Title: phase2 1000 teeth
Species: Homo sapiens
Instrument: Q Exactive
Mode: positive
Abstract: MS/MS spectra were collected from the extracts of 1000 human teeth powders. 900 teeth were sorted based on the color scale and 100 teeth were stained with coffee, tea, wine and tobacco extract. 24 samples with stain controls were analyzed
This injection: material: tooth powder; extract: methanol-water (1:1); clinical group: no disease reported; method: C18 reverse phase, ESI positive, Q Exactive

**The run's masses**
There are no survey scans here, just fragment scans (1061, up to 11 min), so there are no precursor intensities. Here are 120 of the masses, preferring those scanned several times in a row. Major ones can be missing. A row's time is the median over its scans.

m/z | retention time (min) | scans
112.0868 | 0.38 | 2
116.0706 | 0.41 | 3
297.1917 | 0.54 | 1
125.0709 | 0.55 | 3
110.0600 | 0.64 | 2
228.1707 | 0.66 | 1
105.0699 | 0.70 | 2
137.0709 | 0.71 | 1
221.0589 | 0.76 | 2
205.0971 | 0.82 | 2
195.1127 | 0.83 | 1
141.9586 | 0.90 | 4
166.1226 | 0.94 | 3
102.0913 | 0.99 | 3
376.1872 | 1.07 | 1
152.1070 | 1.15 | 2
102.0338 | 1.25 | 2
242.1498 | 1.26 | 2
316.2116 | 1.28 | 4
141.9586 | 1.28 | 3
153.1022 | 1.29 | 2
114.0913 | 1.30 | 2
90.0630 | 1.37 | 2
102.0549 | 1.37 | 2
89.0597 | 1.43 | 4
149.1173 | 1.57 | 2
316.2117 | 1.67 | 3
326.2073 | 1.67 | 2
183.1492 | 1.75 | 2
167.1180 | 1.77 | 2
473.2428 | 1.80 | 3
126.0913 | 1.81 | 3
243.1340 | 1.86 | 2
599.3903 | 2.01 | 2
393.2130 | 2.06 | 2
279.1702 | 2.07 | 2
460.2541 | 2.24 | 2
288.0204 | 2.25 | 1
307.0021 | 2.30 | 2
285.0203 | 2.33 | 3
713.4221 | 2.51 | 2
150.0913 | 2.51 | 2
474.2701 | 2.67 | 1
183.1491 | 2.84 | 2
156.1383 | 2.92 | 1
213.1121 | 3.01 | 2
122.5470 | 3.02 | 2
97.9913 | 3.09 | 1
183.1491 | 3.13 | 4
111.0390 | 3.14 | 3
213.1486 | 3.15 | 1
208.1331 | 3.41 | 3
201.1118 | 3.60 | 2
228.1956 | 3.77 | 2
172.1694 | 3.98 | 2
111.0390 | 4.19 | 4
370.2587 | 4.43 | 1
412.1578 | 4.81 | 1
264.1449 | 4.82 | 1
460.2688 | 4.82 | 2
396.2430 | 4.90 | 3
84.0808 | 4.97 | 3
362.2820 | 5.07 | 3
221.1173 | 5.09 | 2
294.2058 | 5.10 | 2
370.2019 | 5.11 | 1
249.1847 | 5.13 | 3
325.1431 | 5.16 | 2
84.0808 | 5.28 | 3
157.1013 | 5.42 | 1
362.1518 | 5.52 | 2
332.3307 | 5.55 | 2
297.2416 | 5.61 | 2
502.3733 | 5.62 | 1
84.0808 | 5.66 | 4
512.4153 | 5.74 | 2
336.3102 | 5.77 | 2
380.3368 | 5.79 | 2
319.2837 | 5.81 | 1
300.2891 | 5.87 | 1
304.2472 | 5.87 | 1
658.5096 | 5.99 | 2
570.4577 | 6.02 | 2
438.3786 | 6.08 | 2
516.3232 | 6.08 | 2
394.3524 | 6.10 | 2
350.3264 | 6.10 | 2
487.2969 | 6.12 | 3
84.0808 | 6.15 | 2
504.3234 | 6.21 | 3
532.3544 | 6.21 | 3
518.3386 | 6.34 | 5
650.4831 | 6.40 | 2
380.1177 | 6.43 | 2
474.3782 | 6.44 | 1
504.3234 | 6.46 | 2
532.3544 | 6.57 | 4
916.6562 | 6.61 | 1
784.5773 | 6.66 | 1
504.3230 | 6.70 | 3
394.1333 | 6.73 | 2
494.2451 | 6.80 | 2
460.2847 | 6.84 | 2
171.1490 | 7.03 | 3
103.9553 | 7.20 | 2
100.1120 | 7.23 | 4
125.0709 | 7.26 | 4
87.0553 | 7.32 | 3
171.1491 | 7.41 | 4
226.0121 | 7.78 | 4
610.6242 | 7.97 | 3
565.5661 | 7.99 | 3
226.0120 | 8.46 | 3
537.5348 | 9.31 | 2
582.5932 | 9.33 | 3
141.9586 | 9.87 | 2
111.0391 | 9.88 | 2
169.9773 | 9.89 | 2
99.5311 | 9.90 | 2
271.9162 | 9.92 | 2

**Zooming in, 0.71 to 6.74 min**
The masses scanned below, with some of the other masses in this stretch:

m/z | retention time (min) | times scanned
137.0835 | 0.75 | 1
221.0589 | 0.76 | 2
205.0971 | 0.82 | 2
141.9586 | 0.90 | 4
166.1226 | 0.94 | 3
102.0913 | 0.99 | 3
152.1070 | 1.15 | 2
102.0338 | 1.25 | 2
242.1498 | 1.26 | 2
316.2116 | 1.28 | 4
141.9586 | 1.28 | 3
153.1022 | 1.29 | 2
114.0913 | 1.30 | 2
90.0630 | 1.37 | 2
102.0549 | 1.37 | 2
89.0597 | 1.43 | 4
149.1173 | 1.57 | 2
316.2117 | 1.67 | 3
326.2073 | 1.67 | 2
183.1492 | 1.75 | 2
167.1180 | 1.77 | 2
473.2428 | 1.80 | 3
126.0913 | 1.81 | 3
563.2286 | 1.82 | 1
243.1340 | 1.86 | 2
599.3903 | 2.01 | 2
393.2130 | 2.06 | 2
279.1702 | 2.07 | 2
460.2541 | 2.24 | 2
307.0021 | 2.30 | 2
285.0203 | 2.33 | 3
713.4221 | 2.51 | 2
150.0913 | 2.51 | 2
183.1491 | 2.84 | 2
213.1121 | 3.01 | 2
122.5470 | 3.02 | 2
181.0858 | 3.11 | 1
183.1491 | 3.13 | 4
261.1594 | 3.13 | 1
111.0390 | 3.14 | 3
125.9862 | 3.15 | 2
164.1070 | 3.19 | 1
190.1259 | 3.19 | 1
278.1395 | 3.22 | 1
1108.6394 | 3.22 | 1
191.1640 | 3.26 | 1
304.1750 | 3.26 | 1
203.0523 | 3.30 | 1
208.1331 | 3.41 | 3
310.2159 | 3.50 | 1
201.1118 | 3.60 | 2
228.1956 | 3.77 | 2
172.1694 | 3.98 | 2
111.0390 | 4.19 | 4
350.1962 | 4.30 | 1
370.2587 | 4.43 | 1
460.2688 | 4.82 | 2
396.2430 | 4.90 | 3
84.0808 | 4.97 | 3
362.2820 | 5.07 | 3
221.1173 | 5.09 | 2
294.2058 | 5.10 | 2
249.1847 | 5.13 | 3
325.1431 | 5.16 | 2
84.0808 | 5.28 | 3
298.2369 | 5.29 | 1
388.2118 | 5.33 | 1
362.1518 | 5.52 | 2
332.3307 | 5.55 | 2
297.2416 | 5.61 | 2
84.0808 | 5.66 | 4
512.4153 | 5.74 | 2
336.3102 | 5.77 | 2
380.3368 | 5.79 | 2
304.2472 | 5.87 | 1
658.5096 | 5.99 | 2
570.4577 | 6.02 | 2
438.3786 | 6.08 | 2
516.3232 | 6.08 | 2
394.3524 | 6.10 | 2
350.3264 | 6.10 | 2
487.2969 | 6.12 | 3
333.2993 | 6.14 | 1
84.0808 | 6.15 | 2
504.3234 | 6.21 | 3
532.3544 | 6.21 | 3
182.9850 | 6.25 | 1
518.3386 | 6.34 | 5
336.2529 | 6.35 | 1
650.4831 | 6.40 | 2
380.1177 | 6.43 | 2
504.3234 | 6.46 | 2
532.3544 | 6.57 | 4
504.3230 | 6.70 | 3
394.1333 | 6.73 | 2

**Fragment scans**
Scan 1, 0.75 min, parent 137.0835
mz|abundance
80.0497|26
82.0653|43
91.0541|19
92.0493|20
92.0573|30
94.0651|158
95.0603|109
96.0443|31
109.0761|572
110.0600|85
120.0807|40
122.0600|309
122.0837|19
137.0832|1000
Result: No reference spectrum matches. No formula scored well. By mass alone: 120.0807 C8H10N+, 109.0761 C6H9N2+, 95.0603 C5H7N2+, 94.0651 C6H8N+, 82.0653 C5H8N+.

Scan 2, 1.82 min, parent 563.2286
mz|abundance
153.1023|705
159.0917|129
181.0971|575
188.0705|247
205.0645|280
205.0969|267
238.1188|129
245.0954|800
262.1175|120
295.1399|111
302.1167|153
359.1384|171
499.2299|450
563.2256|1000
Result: C25H35N6O7S+; most likely C25H34N6O7S as [M+H]+. No structure assigned.
Structure candidates for C25H34N6O7S [M+H]+, most likely first: 0.22 CS(=O)CCC(NC(=O)C1CCCN1)C(=O)NCC(=O)NCC(=O)NC(Cc1c[nH]c2ccccc12)C(=O)O (in silico); 0.78 none of these

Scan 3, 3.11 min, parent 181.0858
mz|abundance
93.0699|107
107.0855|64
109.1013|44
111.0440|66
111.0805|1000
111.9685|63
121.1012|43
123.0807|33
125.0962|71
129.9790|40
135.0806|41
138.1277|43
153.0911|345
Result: Composition C10H13O3+; not identified further.

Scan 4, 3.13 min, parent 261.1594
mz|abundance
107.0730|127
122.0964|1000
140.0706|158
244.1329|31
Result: Assigned product ions: 140.0706 C7H10NO2+, 122.0964 C8H12N+. C15H21N2O2+; most likely C15H20N2O2 as [M+H]+. No structure assigned.

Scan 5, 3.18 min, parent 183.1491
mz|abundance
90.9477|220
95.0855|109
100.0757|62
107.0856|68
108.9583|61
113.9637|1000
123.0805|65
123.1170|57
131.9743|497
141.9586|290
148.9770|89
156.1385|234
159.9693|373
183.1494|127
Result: Tentative composition C10H19N2O+. This ion alone may not settle the call. Some main peaks are unassigned, so the spectrum may be mixed.

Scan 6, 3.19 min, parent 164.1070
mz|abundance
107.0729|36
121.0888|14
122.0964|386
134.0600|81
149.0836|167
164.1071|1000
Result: [M+H]+ of C10H13NO, probably 1-[4-(dimethylamino)phenyl]ethanone, CC(=O)c1ccc(N(C)C)cc1.
Structure candidates for C10H13NO [M+H]+, most likely first: 0.72 1-[4-(dimethylamino)phenyl]ethanone, CC(=O)c1ccc(N(C)C)cc1; 0.06 1-[3-(dimethylamino)phenyl]ethanone, CC(=O)c1cccc(N(C)C)c1; 0.22 none of these

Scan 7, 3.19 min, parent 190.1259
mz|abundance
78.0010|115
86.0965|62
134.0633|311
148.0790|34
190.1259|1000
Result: C9H20NOS+; most likely C9H19NOS as [M+H]+. No structure assigned.

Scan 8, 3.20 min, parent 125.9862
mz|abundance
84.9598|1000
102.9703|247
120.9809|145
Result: Reads as calcium adduct ion (CaC3H4NO2+).

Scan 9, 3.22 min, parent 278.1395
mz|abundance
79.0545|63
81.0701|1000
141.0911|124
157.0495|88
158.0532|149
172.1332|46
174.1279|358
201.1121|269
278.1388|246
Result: Tentative composition C15H20NO4+. A better scan would help confirm this.

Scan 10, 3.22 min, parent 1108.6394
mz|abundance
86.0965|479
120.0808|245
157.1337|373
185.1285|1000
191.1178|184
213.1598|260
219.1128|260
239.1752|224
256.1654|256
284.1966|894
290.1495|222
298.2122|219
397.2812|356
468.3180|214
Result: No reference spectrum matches. No formula scored well. By mass alone: 120.0808 C8H10N+, 86.0965 C5H12N+. Possible markers: 120.0808 (phenylalanine immonium), 86.0965 (leucine or isoleucine immonium).

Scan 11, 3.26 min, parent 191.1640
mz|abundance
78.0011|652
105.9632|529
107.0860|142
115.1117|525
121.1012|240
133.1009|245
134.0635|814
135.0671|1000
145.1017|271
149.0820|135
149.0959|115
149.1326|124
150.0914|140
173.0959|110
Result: Tentative composition C10H23O3+. The call may need more than this one scan.

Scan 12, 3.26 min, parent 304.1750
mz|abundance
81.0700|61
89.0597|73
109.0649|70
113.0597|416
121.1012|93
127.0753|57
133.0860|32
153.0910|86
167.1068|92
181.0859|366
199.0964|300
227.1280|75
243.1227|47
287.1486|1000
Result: Tentative composition C14H26NO6+.

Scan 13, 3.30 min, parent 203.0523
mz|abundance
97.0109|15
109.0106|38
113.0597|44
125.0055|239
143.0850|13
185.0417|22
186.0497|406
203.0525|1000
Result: Assigned ions: 185.0417 C12H9S+, 125.0055 C6H5OS+, 109.0106 C6H5S+. Tentatively Diphenylsulfoxide, [O-][S+](c1ccccc1)c1ccccc1 (C12H10OS, [M+H]+). Likely class: Benzene and substituted derivatives.
Structure candidates for C12H10OS [M+H]+, most likely first: 0.65 Diphenylsulfoxide, [O-][S+](c1ccccc1)c1ccccc1; 0.35 none of these

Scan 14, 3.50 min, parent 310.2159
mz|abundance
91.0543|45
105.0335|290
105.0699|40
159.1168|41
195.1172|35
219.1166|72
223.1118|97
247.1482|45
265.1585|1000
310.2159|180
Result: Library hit: Methadone; C21H27NO; [M+H]+; CCC(=O)C(CC(C)N(C)C)(c1ccccc1)c1ccccc1. Isomers are not excluded. Belongs to Benzene and substituted derivatives.

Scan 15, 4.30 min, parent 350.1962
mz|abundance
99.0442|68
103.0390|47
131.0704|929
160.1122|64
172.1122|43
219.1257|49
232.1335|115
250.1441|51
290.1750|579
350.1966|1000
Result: C19H28NO5+; most likely C19H27NO5 as [M+H]+. No structure assigned.

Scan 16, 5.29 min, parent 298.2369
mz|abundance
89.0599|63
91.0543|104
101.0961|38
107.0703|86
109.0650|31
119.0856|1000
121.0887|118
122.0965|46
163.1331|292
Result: Fragment formulas: 163.1331 C8H19O3+, 119.0856 C9H11+. C17H32NO3+; most likely C17H28O3 as [M+NH4]+. No structure assigned. Likely class: Benzene and substituted derivatives.
Structure candidates for C17H28O3 [M+NH4]+, most likely first: 0.14 CCCCOCCOCCOC(C)(C)c1ccccc1 (in silico); 0.86 none of these

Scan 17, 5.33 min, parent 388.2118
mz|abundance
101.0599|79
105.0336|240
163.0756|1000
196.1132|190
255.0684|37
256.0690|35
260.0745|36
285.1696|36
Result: Assigned product ions: 196.1132 C14H14N+, 163.0756 C10H11O2+, 105.0336 C7H5O+. Composition C22H30NO5+; not identified further.

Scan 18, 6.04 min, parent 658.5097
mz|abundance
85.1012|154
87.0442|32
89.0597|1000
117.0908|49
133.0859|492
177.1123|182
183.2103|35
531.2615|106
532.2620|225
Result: Assigned product ions: 177.1123 C8H17O4+, 133.0859 C6H13O3+, 89.0597 C4H9O2+, 85.1012 C6H13+. [M+NH4]+ of C33H68O11; a weak lead is C13-Alcohol-10-ethoxylate, CCCCCCCCCCCCCOCCOCCOCCOCCOCCOCCOCCOCCOCCOCCO or something close to it. Likely class: Organooxygen compounds.
Structure candidates for C33H68O11 [M+NH4]+, most likely first: 0.41 C13-Alcohol-10-ethoxylate, CCCCCCCCCCCCCOCCOCCOCCOCCOCCOCCOCCOCCOCCOCCO; 0.05 CC(C)CCCCCCCCCCOCCOCCOCCOCCOCCOCCOCCOCCOCCOCCO; 0.54 none of these

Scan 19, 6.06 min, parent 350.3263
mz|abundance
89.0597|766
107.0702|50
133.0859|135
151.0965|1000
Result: Peaks explained: 151.0965 C6H15O4+, 107.0702 C4H11O3+. [M+NH4]+ of C19H40O4; a weak lead is 2-[2-(2-tridecoxyethoxy)ethoxy]ethanol, CCCCCCCCCCCCCOCCOCCOCCO or something close to it. Likely class: Organooxygen compounds.

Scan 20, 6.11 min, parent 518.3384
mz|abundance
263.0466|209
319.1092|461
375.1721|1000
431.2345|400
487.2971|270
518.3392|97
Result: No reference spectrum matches. Candidate ion formulas, none certain: C30H49NO4P+, score 0.25. Neutral losses: CH5N to 487.2971.

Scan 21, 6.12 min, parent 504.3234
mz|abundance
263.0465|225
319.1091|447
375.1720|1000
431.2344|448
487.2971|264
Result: Fragment formulas: 431.2344 C25H36O4P+, 375.1720 C21H28O4P+. Tentatively CC(C)(C)c1cc2c(c(C(C)(C)C)c1)OP(=O)(O)Oc1c(cc(C(C)(C)C)cc1C(C)(C)C)C2 (C29H43O4P, [M+NH4]+).
Structure candidates for C29H43O4P [M+NH4]+, most likely first: 0.63 CC(C)(C)c1cc2c(c(C(C)(C)C)c1)OP(=O)(O)Oc1c(cc(C(C)(C)C)cc1C(C)(C)C)C2; 0.37 none of these

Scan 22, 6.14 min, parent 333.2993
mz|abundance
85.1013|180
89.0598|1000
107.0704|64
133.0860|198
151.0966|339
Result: Comes out with scan 19, and the two masses fit one molecule, C19H40O4, as [M+NH4]+ there and [M+H]+ here. Assigned ions: 151.0966 C6H15O4+, 107.0704 C4H11O3+, 85.1013 C6H13+. [M+H]+ of C19H40O4; a weak lead is 2-[2-(2-tridecoxyethoxy)ethoxy]ethanol, CCCCCCCCCCCCCOCCOCCOCCO or something close to it.

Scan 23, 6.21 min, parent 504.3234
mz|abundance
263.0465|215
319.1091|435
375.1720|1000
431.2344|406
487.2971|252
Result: Tentatively CC(C)(C)c1cc2c(c(C(C)(C)C)c1)OP(=O)(O)Oc1c(cc(C(C)(C)C)cc1C(C)(C)C)C2 (C29H43O4P, [M+NH4]+).
Structure candidates for C29H43O4P [M+NH4]+, most likely first: 0.63 CC(C)(C)c1cc2c(c(C(C)(C)C)c1)OP(=O)(O)Oc1c(cc(C(C)(C)C)cc1C(C)(C)C)C2; 0.37 none of these

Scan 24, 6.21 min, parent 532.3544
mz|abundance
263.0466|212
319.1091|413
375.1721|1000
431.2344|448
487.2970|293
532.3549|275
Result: Tentative composition C24H54NO9S+. A better scan would help confirm this.

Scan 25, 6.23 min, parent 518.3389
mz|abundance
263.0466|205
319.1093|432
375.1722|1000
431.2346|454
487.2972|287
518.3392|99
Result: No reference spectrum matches. Candidate ion formulas, none certain: C30H49NO4P+, score 0.19. Neutral losses: CH5N to 487.2972.

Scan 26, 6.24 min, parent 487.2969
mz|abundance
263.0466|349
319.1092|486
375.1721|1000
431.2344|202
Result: Fragments: 375.1721 C21H28O4P+, 319.1092 C17H20O4P+, 263.0466 C13H12O4P+. Tentatively CC(C)(C)c1cc2c(c(C(C)(C)C)c1)OP(=O)(O)Oc1c(cc(C(C)(C)C)cc1C(C)(C)C)C2 (C29H43O4P, [M+H]+). Likely class: Organic phosphoric acids and derivatives.
Structure candidates for C29H43O4P [M+H]+, most likely first: 0.54 CC(C)(C)c1cc2c(c(C(C)(C)C)c1)OP(=O)(O)Oc1c(cc(C(C)(C)C)cc1C(C)(C)C)C2; 0.04 CC(C)(C)c1ccc2c(C(C)(C)C)c1Cc1c(C(C)(C)C)ccc(c1C(C)(C)C)OP(=O)(O)O2; 0.04 COP1(=O)Oc2c(cc(C(C)(C)C)cc2C(C)(C)C)-c2cc(C(C)(C)C)cc(C(C)(C)C)c2O1; 0.04 CC(C)(C)c1cc2c(c(C(C)(C)C)c1)Cc1c(cc(C(C)(C)C)cc1C(C)(C)C)OP(=O)(O)O2; 0.34 none of these

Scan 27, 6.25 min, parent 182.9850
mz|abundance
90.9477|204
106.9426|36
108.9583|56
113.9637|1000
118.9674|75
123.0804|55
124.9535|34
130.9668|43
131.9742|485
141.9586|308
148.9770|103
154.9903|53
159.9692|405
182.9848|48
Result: Likely inorganic or metal-containing ion.

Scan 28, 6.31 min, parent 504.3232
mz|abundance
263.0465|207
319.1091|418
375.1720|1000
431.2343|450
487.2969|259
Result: Tentatively CC(C)(C)c1cc2c(c(C(C)(C)C)c1)OP(=O)(O)Oc1c(cc(C(C)(C)C)cc1C(C)(C)C)C2 (C29H43O4P, [M+NH4]+).
Structure candidates for C29H43O4P [M+NH4]+, most likely first: 0.63 CC(C)(C)c1cc2c(c(C(C)(C)C)c1)OP(=O)(O)Oc1c(cc(C(C)(C)C)cc1C(C)(C)C)C2; 0.37 none of these

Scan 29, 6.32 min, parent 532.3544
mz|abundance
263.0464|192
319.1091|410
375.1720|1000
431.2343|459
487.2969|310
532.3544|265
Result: Tentative composition C24H54NO9S+. A better scan would help confirm this.

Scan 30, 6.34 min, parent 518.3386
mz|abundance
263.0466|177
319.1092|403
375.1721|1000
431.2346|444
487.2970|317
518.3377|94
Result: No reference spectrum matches. Candidate ion formulas, none certain: C30H49NO4P+, score 0.26. Neutral losses: CH5N to 487.2970.

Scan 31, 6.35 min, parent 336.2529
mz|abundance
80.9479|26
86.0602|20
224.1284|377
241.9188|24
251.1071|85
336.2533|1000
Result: C20H34NO3+; most likely C20H33NO3 as [M+H]+. No structure assigned.

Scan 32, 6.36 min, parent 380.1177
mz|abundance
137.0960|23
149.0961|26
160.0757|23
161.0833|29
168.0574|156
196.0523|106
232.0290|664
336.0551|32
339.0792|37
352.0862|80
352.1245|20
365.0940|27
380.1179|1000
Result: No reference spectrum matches. Candidate ion formulas, none certain: C14H22NO11+, score 0.73; C20H24Cl2NO2+, score 0.20. If C14H22NO11+: fragments: 352.0862 C12H18NO11+, 336.0551 C11H14NO11+, 232.0290 C4H10NO10+. Neutral losses: C2H4 to 352.0862.

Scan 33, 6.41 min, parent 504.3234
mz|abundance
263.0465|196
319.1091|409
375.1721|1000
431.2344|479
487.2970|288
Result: Assigned ions: 487.2970 C29H44O4P+, 431.2344 C25H36O4P+, 375.1721 C21H28O4P+, 319.1091 C17H20O4P+, 263.0465 C13H12O4P+. Tentatively CC(C)(C)c1cc2c(c(C(C)(C)C)c1)OP(=O)(O)Oc1c(cc(C(C)(C)C)cc1C(C)(C)C)C2 (C29H43O4P, [M+NH4]+).
Structure candidates for C29H43O4P [M+NH4]+, most likely first: 0.63 CC(C)(C)c1cc2c(c(C(C)(C)C)c1)OP(=O)(O)Oc1c(cc(C(C)(C)C)cc1C(C)(C)C)C2; 0.37 none of these

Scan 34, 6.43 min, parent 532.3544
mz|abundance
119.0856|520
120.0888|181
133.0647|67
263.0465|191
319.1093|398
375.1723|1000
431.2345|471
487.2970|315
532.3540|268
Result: Tentative composition C31H48NO6+. What was isolated is the M+2 isotope of that ion.

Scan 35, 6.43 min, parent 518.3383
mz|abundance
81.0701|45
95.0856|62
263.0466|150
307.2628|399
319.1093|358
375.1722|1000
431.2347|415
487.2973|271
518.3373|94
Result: Tentative composition C30H46NO6+. What was isolated is the M+2 isotope of that ion.

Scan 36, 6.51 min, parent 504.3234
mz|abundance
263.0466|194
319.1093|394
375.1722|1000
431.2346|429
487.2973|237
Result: Tentatively CC(C)(C)c1cc2c(c(C(C)(C)C)c1)OP(=O)(O)Oc1c(cc(C(C)(C)C)cc1C(C)(C)C)C2 (C29H43O4P, [M+NH4]+).
Structure candidates for C29H43O4P [M+NH4]+, most likely first: 0.63 CC(C)(C)c1cc2c(c(C(C)(C)C)c1)OP(=O)(O)Oc1c(cc(C(C)(C)C)cc1C(C)(C)C)C2; 0.37 none of these

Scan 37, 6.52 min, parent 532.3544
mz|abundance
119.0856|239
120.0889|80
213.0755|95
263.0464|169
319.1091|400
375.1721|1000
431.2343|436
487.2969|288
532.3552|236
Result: Tentative composition C31H48NO6+. What was isolated is the M+2 isotope of that ion.

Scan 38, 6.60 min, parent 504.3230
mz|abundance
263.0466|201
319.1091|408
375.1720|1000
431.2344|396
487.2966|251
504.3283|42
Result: Tentatively CC(C)(C)c1cc2c(c(C(C)(C)C)c1)OP(=O)(O)Oc1c(cc(C(C)(C)C)cc1C(C)(C)C)C2 (C29H43O4P, [M+NH4]+).
Structure candidates for C29H43O4P [M+NH4]+, most likely first: 0.63 CC(C)(C)c1cc2c(c(C(C)(C)C)c1)OP(=O)(O)Oc1c(cc(C(C)(C)C)cc1C(C)(C)C)C2; 0.37 none of these

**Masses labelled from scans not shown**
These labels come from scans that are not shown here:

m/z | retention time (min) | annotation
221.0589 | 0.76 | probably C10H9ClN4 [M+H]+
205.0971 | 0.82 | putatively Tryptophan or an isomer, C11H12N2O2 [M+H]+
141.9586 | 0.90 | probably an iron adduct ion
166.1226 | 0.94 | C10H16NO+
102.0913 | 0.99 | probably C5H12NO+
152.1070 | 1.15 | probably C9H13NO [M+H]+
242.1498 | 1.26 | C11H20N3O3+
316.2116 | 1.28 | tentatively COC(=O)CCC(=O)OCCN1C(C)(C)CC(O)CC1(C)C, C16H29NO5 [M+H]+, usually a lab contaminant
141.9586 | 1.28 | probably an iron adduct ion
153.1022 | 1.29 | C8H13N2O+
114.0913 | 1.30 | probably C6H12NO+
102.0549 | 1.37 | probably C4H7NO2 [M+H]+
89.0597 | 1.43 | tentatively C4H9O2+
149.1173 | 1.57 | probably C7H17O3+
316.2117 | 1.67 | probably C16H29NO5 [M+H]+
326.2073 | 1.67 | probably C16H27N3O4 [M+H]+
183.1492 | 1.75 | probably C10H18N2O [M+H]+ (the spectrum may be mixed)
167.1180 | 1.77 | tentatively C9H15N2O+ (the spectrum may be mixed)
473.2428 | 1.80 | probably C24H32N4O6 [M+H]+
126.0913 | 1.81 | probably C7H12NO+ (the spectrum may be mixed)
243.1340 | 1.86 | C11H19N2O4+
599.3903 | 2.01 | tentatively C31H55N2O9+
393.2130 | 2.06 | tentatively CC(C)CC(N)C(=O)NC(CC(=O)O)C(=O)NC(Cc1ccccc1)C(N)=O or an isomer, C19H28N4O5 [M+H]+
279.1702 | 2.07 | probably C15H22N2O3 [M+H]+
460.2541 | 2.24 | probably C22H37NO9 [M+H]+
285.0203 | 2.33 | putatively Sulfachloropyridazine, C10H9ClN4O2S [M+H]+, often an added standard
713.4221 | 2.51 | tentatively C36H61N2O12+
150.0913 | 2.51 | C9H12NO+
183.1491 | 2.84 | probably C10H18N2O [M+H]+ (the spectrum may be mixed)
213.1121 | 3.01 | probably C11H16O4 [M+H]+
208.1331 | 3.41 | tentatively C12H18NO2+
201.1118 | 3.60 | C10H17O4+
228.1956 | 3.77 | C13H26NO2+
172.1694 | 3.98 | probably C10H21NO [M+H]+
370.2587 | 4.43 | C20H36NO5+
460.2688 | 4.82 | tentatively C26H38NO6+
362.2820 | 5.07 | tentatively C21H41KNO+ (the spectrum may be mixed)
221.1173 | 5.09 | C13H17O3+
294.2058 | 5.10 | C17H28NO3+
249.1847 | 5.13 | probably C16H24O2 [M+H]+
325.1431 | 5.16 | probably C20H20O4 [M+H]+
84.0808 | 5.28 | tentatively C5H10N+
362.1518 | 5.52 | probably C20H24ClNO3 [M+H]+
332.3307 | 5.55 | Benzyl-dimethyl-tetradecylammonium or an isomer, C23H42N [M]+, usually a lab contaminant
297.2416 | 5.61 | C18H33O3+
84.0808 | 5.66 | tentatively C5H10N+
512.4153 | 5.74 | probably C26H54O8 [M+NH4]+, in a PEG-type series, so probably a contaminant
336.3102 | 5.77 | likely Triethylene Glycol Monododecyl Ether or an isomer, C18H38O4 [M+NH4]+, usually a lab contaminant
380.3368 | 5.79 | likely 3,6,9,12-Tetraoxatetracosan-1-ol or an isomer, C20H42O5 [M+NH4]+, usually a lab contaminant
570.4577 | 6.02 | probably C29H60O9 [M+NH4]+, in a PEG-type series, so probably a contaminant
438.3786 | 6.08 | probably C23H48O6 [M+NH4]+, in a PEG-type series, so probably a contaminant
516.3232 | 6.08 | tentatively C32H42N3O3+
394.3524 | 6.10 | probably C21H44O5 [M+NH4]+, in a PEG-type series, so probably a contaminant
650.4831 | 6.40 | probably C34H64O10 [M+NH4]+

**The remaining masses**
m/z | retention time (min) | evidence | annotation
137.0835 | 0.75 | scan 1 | unknown
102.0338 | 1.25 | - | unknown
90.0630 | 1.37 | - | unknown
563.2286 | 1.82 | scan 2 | probably C25H34N6O7S [M+H]+
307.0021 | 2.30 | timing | probably [M+Na]+ of the molecule that gives 285.0203 (putatively Sulfachloropyridazine), often an added standard
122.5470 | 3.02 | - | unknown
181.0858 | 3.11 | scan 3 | C10H13O3+
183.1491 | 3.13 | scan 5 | tentatively C10H19N2O+ (the spectrum may be mixed)
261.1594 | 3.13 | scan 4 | probably C15H20N2O2 [M+H]+
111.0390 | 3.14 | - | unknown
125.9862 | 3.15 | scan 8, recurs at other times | probably a calcium adduct ion (perhaps background, or a peak's tail)
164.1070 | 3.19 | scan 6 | likely 1-[4-(dimethylamino)phenyl]ethanone, C10H13NO [M+H]+
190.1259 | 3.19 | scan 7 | probably C9H19NOS [M+H]+
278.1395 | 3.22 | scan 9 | tentatively C15H20NO4+
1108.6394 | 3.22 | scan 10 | unknown
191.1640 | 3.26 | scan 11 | tentatively C10H23O3+
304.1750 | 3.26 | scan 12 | tentatively C14H26NO6+
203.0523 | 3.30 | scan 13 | tentatively Diphenylsulfoxide, C12H10OS [M+H]+, usually a lab contaminant
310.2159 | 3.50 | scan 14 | putatively Methadone, C21H27NO [M+H]+
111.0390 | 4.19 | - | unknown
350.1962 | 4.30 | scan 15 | probably C19H27NO5 [M+H]+
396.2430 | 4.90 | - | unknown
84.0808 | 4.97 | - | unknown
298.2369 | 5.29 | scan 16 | probably C17H28O3 [M+NH4]+
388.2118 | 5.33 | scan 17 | C22H30NO5+
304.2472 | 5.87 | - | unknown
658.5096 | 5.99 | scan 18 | tentatively C13-Alcohol-10-ethoxylate or an isomer, C33H68O11 [M+NH4]+, usually a lab contaminant
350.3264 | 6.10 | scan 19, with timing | probably [M+NH4]+ of the molecule that gives 333.2993 (tentatively 2-[2-(2-tridecoxyethoxy)ethoxy]ethanol or an isomer), usually a lab contaminant
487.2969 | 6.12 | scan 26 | tentatively CC(C)(C)c1cc2c(c(C(C)(C)C)c1)OP(=O)(O)Oc1c(cc(C(C)(C)C)cc1C(C)(C)C)C2, C29H43O4P [M+H]+, usually a lab contaminant
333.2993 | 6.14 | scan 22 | tentatively 2-[2-(2-tridecoxyethoxy)ethoxy]ethanol or an isomer, C19H40O4 [M+H]+, usually a lab contaminant
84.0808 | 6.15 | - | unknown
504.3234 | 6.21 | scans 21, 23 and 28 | tentatively CC(C)(C)c1cc2c(c(C(C)(C)C)c1)OP(=O)(O)Oc1c(cc(C(C)(C)C)cc1C(C)(C)C)C2, C29H43O4P [M+NH4]+, usually a lab contaminant
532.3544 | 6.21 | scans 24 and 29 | tentatively C24H54NO9S+
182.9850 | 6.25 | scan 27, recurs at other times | probably an inorganic or metal-containing ion (perhaps background, or a peak's tail)
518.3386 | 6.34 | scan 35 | perhaps an isotope peak of C30H46NO6+
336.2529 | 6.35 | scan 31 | probably C20H33NO3 [M+H]+
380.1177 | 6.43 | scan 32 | unknown
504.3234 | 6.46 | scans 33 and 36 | tentatively CC(C)(C)c1cc2c(c(C(C)(C)C)c1)OP(=O)(O)Oc1c(cc(C(C)(C)C)cc1C(C)(C)C)C2, C29H43O4P [M+NH4]+, usually a lab contaminant
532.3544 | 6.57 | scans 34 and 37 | perhaps an isotope peak of C31H48NO6+
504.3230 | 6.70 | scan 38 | tentatively CC(C)(C)c1cc2c(c(C(C)(C)C)c1)OP(=O)(O)Oc1c(cc(C(C)(C)C)cc1C(C)(C)C)C2, C29H43O4P [M+NH4]+, usually a lab contaminant
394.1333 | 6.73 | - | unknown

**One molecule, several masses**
- At 2.33 min, 2 masses probably come from one molecule, putatively Sulfachloropyridazine (C10H9ClN4O2S), often an added standard: 285.0203 [M+H]+ and 307.0021 [M+Na]+.
- At 6.14 min, 2 masses probably come from one molecule, tentatively 2-[2-(2-tridecoxyethoxy)ethoxy]ethanol or an isomer (C19H40O4), usually a lab contaminant: 333.2993 [M+H]+ and 350.3264 [M+NH4]+.